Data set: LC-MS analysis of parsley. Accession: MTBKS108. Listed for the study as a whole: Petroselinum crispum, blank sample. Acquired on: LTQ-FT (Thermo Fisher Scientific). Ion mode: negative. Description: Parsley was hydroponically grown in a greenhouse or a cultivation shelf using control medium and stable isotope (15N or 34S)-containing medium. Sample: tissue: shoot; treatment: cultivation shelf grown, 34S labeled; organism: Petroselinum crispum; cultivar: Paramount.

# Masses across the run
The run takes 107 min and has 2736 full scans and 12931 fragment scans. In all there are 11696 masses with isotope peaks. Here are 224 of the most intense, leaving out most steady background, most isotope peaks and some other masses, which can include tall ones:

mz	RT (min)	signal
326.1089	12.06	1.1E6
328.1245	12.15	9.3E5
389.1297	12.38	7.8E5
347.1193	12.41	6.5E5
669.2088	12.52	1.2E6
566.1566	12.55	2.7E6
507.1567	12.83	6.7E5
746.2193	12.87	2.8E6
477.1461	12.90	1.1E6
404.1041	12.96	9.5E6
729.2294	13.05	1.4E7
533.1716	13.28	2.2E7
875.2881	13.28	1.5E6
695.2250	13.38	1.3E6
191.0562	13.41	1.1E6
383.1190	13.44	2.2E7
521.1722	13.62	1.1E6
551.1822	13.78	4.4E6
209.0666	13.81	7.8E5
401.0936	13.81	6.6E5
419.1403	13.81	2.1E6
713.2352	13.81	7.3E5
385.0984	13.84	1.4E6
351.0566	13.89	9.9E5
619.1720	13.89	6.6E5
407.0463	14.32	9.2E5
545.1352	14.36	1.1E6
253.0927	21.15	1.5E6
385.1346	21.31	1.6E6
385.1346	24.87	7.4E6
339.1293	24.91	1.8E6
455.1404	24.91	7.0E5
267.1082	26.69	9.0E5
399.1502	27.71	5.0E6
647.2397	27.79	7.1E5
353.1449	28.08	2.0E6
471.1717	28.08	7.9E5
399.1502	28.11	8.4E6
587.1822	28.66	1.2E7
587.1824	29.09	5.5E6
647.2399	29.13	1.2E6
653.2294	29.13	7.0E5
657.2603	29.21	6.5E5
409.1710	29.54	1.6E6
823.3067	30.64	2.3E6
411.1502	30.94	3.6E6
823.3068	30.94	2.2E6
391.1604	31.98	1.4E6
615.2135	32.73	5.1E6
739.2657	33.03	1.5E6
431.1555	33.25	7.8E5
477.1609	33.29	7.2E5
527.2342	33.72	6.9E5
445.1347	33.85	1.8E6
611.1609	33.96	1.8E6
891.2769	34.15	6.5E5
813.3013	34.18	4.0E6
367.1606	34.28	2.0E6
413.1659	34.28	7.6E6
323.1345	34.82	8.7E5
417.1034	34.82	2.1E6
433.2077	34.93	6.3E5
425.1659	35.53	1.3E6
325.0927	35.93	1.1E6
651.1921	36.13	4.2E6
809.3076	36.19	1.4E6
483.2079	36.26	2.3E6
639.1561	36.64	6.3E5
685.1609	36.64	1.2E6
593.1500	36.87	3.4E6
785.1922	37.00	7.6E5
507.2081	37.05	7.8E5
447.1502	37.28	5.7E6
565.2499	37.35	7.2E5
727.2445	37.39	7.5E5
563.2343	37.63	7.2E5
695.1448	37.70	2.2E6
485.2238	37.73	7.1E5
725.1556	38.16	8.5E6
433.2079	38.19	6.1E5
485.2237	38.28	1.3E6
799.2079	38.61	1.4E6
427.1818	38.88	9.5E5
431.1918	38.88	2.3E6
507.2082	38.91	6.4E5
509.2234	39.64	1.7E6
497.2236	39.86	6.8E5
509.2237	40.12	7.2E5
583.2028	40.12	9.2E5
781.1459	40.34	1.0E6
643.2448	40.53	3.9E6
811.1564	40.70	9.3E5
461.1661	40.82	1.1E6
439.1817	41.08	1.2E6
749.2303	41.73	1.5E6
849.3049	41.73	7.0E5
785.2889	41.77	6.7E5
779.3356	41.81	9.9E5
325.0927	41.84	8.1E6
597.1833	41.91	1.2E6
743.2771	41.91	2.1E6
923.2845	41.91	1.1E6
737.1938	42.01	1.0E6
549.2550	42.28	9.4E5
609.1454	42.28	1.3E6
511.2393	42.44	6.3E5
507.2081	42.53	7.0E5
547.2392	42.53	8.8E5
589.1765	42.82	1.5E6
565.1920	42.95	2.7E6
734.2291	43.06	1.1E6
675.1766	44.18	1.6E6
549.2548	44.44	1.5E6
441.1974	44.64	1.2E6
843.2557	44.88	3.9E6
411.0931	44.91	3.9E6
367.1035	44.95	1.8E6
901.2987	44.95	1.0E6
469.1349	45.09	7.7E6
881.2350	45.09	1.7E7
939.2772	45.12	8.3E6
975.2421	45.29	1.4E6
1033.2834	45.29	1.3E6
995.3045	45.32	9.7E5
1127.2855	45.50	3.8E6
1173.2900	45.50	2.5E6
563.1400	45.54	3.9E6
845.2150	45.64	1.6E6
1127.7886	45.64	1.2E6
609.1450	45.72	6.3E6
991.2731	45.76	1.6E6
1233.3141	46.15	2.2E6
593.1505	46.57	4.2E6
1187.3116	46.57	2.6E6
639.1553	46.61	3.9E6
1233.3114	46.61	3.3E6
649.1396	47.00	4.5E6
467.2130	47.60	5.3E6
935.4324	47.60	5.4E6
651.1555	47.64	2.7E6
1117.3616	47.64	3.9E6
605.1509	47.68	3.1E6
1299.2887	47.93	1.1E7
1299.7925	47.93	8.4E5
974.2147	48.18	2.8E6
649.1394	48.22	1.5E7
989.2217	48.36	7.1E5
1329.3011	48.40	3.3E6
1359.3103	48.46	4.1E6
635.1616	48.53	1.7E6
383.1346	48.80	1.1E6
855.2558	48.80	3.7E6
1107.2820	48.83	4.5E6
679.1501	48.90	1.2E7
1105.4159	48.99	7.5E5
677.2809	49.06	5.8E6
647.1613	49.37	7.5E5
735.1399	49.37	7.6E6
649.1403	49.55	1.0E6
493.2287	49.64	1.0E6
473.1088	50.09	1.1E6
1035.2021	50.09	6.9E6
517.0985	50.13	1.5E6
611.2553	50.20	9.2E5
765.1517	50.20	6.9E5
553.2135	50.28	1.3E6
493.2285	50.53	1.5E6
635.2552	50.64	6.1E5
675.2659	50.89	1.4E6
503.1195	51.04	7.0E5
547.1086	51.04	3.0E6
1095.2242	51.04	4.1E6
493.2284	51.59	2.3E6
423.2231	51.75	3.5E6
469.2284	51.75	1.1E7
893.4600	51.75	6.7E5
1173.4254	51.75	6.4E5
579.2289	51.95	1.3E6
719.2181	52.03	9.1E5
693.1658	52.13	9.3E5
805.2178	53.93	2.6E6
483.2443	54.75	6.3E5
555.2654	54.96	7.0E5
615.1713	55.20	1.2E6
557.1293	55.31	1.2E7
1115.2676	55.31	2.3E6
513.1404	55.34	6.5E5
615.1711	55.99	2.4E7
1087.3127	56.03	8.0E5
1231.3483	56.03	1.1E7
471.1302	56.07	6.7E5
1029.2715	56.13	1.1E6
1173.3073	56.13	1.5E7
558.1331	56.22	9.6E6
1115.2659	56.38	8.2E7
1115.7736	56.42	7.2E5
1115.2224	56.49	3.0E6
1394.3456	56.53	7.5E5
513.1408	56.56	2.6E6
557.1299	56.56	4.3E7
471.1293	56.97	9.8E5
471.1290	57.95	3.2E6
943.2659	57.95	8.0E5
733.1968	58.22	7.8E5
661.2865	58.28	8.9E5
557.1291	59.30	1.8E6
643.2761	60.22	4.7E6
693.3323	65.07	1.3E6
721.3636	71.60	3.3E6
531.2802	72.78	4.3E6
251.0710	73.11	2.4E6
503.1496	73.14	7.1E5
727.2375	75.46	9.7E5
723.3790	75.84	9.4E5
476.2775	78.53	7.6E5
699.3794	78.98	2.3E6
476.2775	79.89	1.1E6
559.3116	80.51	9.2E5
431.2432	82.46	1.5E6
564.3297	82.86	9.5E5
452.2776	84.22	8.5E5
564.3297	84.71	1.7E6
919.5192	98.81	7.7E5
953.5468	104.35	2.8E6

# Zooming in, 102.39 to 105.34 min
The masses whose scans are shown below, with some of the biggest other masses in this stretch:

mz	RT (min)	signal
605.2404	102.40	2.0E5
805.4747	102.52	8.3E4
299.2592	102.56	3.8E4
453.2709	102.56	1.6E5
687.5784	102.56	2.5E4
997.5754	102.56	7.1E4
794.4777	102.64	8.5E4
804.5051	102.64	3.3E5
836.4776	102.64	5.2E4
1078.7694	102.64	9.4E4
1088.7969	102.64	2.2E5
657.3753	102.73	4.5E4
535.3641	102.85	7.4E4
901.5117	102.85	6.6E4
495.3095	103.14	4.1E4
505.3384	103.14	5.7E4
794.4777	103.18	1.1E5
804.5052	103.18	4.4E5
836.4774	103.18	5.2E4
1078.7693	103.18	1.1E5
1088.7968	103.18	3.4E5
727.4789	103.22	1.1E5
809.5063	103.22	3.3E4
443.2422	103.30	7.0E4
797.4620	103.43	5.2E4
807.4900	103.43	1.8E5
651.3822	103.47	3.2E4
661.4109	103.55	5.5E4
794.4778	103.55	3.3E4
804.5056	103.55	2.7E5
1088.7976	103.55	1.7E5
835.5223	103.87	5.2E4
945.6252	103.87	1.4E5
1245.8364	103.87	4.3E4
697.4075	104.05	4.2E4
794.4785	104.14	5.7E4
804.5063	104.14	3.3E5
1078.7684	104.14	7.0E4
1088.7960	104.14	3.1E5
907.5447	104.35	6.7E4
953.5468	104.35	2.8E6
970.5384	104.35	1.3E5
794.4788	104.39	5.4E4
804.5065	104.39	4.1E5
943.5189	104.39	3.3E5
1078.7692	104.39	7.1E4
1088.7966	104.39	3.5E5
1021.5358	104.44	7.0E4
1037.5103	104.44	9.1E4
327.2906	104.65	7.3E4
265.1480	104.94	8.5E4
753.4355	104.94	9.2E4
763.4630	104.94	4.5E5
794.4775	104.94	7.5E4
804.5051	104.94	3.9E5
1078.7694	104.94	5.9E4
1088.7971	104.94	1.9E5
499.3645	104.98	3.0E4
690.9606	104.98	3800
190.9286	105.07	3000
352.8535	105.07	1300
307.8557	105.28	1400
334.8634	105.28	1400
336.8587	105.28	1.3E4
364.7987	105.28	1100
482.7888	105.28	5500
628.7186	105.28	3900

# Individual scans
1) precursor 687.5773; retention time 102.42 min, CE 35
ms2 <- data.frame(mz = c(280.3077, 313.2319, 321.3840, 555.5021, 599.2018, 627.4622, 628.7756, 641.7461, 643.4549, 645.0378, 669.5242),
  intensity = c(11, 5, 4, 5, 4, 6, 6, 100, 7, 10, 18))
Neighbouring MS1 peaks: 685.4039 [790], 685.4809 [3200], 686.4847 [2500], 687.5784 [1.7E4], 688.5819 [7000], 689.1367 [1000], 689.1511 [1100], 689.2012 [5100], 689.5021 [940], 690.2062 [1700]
Tentative composition C40H79O8-. Some main peaks are unassigned, so the spectrum may be mixed.

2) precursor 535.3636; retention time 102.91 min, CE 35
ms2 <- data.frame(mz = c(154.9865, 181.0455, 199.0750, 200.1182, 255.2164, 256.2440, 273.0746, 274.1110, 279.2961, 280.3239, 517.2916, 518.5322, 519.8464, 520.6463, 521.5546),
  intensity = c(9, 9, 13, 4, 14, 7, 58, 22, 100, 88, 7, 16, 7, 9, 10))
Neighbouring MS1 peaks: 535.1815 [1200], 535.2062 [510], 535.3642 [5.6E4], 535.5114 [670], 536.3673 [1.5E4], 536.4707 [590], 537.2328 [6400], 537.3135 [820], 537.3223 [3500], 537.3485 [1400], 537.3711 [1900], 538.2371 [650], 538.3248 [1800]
Tentative composition C31H51O7-. Some main peaks are unassigned, so the spectrum may be mixed.

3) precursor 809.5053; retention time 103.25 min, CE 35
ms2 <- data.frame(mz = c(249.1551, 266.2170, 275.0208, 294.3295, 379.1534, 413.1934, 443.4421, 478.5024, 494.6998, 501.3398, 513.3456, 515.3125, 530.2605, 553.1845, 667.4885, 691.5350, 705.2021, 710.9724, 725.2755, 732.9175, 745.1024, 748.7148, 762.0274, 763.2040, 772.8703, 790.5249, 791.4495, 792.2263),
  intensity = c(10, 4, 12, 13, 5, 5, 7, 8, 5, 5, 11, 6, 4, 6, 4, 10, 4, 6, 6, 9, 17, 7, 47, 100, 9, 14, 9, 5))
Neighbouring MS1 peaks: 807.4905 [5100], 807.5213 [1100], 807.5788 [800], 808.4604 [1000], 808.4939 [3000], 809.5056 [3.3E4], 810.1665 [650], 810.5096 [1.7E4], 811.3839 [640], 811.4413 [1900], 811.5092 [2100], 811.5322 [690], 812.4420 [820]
Tentative composition C44H73O13-. Some main peaks are unassigned, so the spectrum may be mixed.

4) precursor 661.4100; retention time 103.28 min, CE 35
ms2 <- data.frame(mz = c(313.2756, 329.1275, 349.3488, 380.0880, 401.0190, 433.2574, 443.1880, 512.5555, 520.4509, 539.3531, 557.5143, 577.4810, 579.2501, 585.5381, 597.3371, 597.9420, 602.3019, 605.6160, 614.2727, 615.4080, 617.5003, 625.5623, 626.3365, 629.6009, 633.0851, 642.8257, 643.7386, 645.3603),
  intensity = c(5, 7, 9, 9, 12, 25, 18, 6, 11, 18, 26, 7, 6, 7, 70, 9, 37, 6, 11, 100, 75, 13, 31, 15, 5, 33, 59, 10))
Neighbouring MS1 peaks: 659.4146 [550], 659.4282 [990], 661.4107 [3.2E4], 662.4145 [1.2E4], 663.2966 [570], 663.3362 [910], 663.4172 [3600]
Tentative composition C41H57O7-. Some main peaks are unassigned, so the spectrum may be mixed.

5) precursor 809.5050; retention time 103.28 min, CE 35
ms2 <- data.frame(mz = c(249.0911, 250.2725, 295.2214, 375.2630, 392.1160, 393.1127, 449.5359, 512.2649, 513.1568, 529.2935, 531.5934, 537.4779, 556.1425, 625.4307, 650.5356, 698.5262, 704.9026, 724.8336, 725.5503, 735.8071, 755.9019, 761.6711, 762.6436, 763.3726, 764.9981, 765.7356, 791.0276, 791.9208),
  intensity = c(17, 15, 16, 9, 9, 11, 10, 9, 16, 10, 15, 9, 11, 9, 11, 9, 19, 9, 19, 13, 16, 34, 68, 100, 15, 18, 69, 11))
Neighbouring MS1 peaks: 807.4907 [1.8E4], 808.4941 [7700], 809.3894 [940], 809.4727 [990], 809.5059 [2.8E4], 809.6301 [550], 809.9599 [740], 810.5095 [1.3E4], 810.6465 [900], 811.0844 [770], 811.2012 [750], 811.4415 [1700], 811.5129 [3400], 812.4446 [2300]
Tentative composition C44H73O13-. Some main peaks are unassigned, so the spectrum may be mixed.

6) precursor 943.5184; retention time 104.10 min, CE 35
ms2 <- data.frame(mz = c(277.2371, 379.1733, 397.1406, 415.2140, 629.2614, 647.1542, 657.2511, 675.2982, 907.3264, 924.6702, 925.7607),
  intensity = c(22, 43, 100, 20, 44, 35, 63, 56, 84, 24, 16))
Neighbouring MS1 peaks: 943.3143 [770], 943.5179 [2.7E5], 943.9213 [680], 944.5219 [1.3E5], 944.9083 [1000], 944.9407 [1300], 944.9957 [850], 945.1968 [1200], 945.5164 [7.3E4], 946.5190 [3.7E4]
Tentative composition C48H80O16P-.
Fragment ions: 379.1733 = C13H32O10P-; 397.1406 = C19H26O7P-; 415.2140 = C24H31O6-; 657.2511 = C27H46O16P-; 675.2982 = C28H52O16P-

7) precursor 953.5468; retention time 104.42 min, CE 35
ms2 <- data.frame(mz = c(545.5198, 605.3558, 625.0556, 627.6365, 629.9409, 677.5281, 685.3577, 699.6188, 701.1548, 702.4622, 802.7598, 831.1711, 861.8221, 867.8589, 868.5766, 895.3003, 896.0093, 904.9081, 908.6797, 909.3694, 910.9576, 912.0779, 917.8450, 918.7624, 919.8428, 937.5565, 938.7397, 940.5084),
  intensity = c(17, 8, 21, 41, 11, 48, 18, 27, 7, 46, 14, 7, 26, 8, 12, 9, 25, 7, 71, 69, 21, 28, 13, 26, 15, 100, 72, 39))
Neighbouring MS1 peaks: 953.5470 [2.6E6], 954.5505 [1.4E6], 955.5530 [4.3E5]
Tentative composition C50H81O17-. Some main peaks are unassigned, so the spectrum may be mixed.

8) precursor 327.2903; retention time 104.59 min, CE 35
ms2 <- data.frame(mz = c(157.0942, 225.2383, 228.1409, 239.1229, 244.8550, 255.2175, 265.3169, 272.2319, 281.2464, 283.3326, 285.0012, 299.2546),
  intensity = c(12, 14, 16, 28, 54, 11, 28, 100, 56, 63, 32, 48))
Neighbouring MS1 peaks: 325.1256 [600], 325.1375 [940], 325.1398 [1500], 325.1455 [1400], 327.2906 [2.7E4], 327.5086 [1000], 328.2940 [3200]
Tentative composition C20H39O3-. Some main peaks are unassigned, so the spectrum may be mixed.

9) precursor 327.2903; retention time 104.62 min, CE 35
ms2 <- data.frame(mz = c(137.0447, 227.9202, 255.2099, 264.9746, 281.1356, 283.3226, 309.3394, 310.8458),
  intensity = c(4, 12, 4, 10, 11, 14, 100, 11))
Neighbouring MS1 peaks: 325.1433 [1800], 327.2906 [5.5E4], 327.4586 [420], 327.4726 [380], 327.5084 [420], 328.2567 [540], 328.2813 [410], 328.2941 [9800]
The ion is C20H39O3-. Some main peaks are unassigned, so the spectrum may be mixed.

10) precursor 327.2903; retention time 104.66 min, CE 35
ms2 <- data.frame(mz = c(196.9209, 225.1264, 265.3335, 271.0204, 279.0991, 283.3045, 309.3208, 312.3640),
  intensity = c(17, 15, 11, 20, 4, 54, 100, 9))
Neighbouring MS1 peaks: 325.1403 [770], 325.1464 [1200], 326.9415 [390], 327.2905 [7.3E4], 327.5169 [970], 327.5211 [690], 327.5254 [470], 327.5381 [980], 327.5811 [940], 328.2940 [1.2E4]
Tentative composition C20H39O3-. Some main peaks are unassigned, so the spectrum may be mixed.

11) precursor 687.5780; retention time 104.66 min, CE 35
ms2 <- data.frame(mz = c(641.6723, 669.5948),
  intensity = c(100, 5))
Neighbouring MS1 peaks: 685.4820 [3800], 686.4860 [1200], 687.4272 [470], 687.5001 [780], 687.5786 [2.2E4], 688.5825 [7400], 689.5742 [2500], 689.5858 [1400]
Reads as inorganic or metal-containing ion.

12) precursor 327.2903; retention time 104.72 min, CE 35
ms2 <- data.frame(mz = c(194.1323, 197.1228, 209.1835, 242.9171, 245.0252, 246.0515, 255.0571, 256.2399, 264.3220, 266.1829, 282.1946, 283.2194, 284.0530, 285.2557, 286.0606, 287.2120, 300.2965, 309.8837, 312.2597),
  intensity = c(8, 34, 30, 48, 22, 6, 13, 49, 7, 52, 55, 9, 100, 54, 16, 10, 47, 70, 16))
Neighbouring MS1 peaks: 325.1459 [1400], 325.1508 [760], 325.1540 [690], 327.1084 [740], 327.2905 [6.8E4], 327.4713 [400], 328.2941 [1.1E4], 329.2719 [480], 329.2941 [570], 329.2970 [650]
Tentative composition C20H39O3-. Some main peaks are unassigned, so the spectrum may be mixed.

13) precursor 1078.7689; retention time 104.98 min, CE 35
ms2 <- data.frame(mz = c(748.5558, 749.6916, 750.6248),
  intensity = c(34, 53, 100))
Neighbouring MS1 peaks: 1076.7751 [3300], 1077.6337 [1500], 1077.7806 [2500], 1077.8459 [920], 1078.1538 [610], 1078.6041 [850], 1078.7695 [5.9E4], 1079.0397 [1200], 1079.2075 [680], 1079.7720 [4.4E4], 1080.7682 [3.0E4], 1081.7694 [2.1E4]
A weak lead: PS 53:5, C59H106NO10P, [M+CH3COO]-.
Fragment ions: 750.6248 = C45H84NO7-

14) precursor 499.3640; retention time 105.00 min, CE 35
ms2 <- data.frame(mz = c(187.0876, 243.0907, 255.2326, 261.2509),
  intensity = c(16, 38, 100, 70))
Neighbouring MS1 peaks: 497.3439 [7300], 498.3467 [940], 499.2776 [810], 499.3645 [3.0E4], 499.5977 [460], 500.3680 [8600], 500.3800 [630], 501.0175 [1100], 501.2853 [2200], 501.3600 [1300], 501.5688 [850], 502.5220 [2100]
Tentative composition C28H51O7-. Some main peaks are unassigned, so the spectrum may be mixed.

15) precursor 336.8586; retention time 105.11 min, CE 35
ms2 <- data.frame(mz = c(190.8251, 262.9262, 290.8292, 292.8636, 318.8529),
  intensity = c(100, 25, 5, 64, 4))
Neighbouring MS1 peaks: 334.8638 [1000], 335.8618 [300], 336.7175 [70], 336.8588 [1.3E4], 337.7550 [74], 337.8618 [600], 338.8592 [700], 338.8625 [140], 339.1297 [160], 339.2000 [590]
Reads as inorganic or metal-containing ion.

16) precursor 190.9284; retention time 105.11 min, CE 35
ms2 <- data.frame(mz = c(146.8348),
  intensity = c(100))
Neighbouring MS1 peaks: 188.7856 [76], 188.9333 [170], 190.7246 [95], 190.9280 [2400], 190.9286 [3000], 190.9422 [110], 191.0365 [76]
Reads as inorganic or metal-containing ion.

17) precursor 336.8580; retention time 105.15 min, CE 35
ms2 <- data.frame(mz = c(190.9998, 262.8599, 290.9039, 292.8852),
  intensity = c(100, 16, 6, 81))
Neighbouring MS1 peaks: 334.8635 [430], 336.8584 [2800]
Reads as inorganic or metal-containing ion. A better scan would help confirm this.

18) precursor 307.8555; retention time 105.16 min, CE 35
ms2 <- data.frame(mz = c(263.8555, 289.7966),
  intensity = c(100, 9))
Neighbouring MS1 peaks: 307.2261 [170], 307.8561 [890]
Reads as inorganic or metal-containing ion.

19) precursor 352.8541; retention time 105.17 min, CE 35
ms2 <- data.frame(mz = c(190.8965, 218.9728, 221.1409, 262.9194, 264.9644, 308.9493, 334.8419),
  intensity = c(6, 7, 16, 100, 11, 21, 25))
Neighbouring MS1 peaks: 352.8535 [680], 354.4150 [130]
Reads as inorganic or metal-containing ion.

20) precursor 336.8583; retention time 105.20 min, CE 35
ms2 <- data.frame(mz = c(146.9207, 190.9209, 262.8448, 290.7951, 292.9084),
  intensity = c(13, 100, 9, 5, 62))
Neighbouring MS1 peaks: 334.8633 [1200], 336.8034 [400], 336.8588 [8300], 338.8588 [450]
Reads as inorganic or metal-containing ion.

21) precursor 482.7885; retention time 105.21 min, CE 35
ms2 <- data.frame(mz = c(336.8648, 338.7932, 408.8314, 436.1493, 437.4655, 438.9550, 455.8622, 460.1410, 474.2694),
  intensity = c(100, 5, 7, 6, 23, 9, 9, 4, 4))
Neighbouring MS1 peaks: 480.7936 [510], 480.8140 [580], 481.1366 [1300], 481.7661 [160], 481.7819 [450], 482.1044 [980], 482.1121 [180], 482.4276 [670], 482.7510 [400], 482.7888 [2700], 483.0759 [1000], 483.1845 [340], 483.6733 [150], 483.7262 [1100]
Reads as inorganic or metal-containing ion. A better scan would help confirm this. The spectrum may be mixed.

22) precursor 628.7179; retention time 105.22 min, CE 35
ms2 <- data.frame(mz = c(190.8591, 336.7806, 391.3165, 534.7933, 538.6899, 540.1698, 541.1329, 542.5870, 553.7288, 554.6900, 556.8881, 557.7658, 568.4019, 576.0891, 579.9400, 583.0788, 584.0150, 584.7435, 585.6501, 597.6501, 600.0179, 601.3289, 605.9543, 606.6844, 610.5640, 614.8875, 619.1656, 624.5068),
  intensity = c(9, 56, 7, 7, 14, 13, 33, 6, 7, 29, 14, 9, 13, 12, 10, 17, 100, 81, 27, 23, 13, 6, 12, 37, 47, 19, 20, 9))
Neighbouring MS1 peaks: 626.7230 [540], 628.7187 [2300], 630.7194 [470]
Reads as inorganic or metal-containing ion.

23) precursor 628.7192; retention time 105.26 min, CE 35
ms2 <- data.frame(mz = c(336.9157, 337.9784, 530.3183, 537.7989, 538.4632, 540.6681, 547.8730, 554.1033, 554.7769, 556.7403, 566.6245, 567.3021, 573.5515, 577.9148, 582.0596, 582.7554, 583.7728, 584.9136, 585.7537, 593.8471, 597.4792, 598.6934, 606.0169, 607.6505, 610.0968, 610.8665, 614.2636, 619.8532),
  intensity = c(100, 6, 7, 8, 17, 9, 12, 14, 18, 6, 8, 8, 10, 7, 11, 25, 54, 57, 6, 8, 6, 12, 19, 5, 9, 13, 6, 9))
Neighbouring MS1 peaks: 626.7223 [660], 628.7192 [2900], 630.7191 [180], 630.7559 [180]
Reads as inorganic or metal-containing ion.

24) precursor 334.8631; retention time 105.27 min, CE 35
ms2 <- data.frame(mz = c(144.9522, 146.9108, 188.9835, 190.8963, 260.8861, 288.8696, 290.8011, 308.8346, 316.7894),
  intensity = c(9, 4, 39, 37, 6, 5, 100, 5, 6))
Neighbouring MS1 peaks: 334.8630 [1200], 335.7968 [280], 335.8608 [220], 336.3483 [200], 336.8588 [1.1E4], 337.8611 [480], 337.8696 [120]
Reads as inorganic or metal-containing ion.

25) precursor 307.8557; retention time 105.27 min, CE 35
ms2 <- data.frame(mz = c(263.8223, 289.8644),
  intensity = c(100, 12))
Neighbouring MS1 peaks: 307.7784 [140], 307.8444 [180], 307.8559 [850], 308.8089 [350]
Reads as inorganic or metal-containing ion.

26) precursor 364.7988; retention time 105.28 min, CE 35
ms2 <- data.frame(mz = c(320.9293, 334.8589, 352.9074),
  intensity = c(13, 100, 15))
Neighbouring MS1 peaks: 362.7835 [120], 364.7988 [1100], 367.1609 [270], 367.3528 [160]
Reads as inorganic or metal-containing ion.

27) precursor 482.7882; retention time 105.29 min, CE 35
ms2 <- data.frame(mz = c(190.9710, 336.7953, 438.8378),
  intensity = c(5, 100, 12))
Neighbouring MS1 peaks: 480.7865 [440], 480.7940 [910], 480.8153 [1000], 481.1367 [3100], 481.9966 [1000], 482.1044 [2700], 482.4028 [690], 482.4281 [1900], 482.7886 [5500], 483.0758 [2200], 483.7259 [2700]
Reads as inorganic or metal-containing ion. The spectrum may be mixed.

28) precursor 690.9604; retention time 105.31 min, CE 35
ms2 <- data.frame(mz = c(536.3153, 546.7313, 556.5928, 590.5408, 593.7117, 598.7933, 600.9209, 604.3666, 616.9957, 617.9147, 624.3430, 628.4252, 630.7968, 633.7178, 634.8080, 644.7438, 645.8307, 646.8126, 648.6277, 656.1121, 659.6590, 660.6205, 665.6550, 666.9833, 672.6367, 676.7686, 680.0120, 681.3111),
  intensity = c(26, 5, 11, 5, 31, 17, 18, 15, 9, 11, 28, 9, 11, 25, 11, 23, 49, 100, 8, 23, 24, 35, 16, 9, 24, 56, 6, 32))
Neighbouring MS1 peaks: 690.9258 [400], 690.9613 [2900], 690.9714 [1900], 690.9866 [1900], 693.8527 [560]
Reads as inorganic or metal-containing ion. The spectrum may be mixed.

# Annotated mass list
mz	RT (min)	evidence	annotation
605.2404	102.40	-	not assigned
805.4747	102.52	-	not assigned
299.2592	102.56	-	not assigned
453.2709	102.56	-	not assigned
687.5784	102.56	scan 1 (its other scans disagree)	tentatively C40H79O8- (the spectrum may be mixed)
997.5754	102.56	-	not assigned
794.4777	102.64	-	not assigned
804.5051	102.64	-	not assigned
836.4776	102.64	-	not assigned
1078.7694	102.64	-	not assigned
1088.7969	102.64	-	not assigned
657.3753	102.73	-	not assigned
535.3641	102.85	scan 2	tentatively C31H51O7- (the spectrum may be mixed)
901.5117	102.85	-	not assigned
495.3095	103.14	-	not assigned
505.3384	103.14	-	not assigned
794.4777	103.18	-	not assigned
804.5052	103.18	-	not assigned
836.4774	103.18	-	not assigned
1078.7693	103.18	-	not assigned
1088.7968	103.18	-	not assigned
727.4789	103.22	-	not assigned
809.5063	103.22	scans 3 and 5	tentatively C44H73O13- (the spectrum may be mixed)
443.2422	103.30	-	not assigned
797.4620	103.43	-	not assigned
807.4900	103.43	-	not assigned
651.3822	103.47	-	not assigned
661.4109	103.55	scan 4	tentatively C41H57O7- (the spectrum may be mixed)
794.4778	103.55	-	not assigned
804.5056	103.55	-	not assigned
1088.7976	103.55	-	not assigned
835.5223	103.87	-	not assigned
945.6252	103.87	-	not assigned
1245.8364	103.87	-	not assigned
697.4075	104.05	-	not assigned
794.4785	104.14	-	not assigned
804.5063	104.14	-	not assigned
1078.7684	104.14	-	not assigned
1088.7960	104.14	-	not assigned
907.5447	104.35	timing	probably [M-H]- of the molecule that gives 953.5468 (tentatively C49H80O15)
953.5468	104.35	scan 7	tentatively C50H81O17- (the spectrum may be mixed), which with 907.5447, 970.5384 and 1021.5358 fits [M+HCOO]- of C49H80O15
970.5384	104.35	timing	probably [M+NO3]- of the molecule that gives 953.5468 (tentatively C49H80O15)
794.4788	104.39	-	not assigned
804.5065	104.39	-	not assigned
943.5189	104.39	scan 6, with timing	tentatively C48H80O16P-, though it may just be [M+Cl]- of the molecule that gives 953.5468 (tentatively C49H80O15)
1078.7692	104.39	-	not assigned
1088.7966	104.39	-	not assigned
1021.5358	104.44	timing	probably [M+HCOO+HCOONa]- of the molecule that gives 953.5468 (tentatively C49H80O15)
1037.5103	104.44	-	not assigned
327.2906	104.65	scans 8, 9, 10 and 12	tentatively C20H39O3- (the spectrum may be mixed)
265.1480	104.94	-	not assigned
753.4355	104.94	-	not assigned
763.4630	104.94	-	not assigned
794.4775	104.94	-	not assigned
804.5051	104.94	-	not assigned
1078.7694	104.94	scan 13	tentatively PS 53:5, C59H106NO10P [M+CH3COO]-
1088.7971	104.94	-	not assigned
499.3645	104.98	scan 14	tentatively C28H51O7- (the spectrum may be mixed)
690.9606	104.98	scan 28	probably an inorganic or metal-containing ion
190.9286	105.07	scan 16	probably an inorganic or metal-containing ion
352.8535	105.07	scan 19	probably an inorganic or metal-containing ion
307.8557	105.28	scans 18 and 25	probably an inorganic or metal-containing ion
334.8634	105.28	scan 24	probably an inorganic or metal-containing ion
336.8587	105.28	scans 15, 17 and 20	probably an inorganic or metal-containing ion
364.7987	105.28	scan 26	probably an inorganic or metal-containing ion
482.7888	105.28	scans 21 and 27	probably an inorganic or metal-containing ion
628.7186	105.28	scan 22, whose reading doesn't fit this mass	not assigned

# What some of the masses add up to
- At 104.35 min, 4 masses probably come from one molecule, C49H80O15: 953.5468 [M+HCOO]-, 907.5447 [M-H]-, 970.5384 [M+NO3]- and 1021.5358 [M+HCOO+HCOONa]-.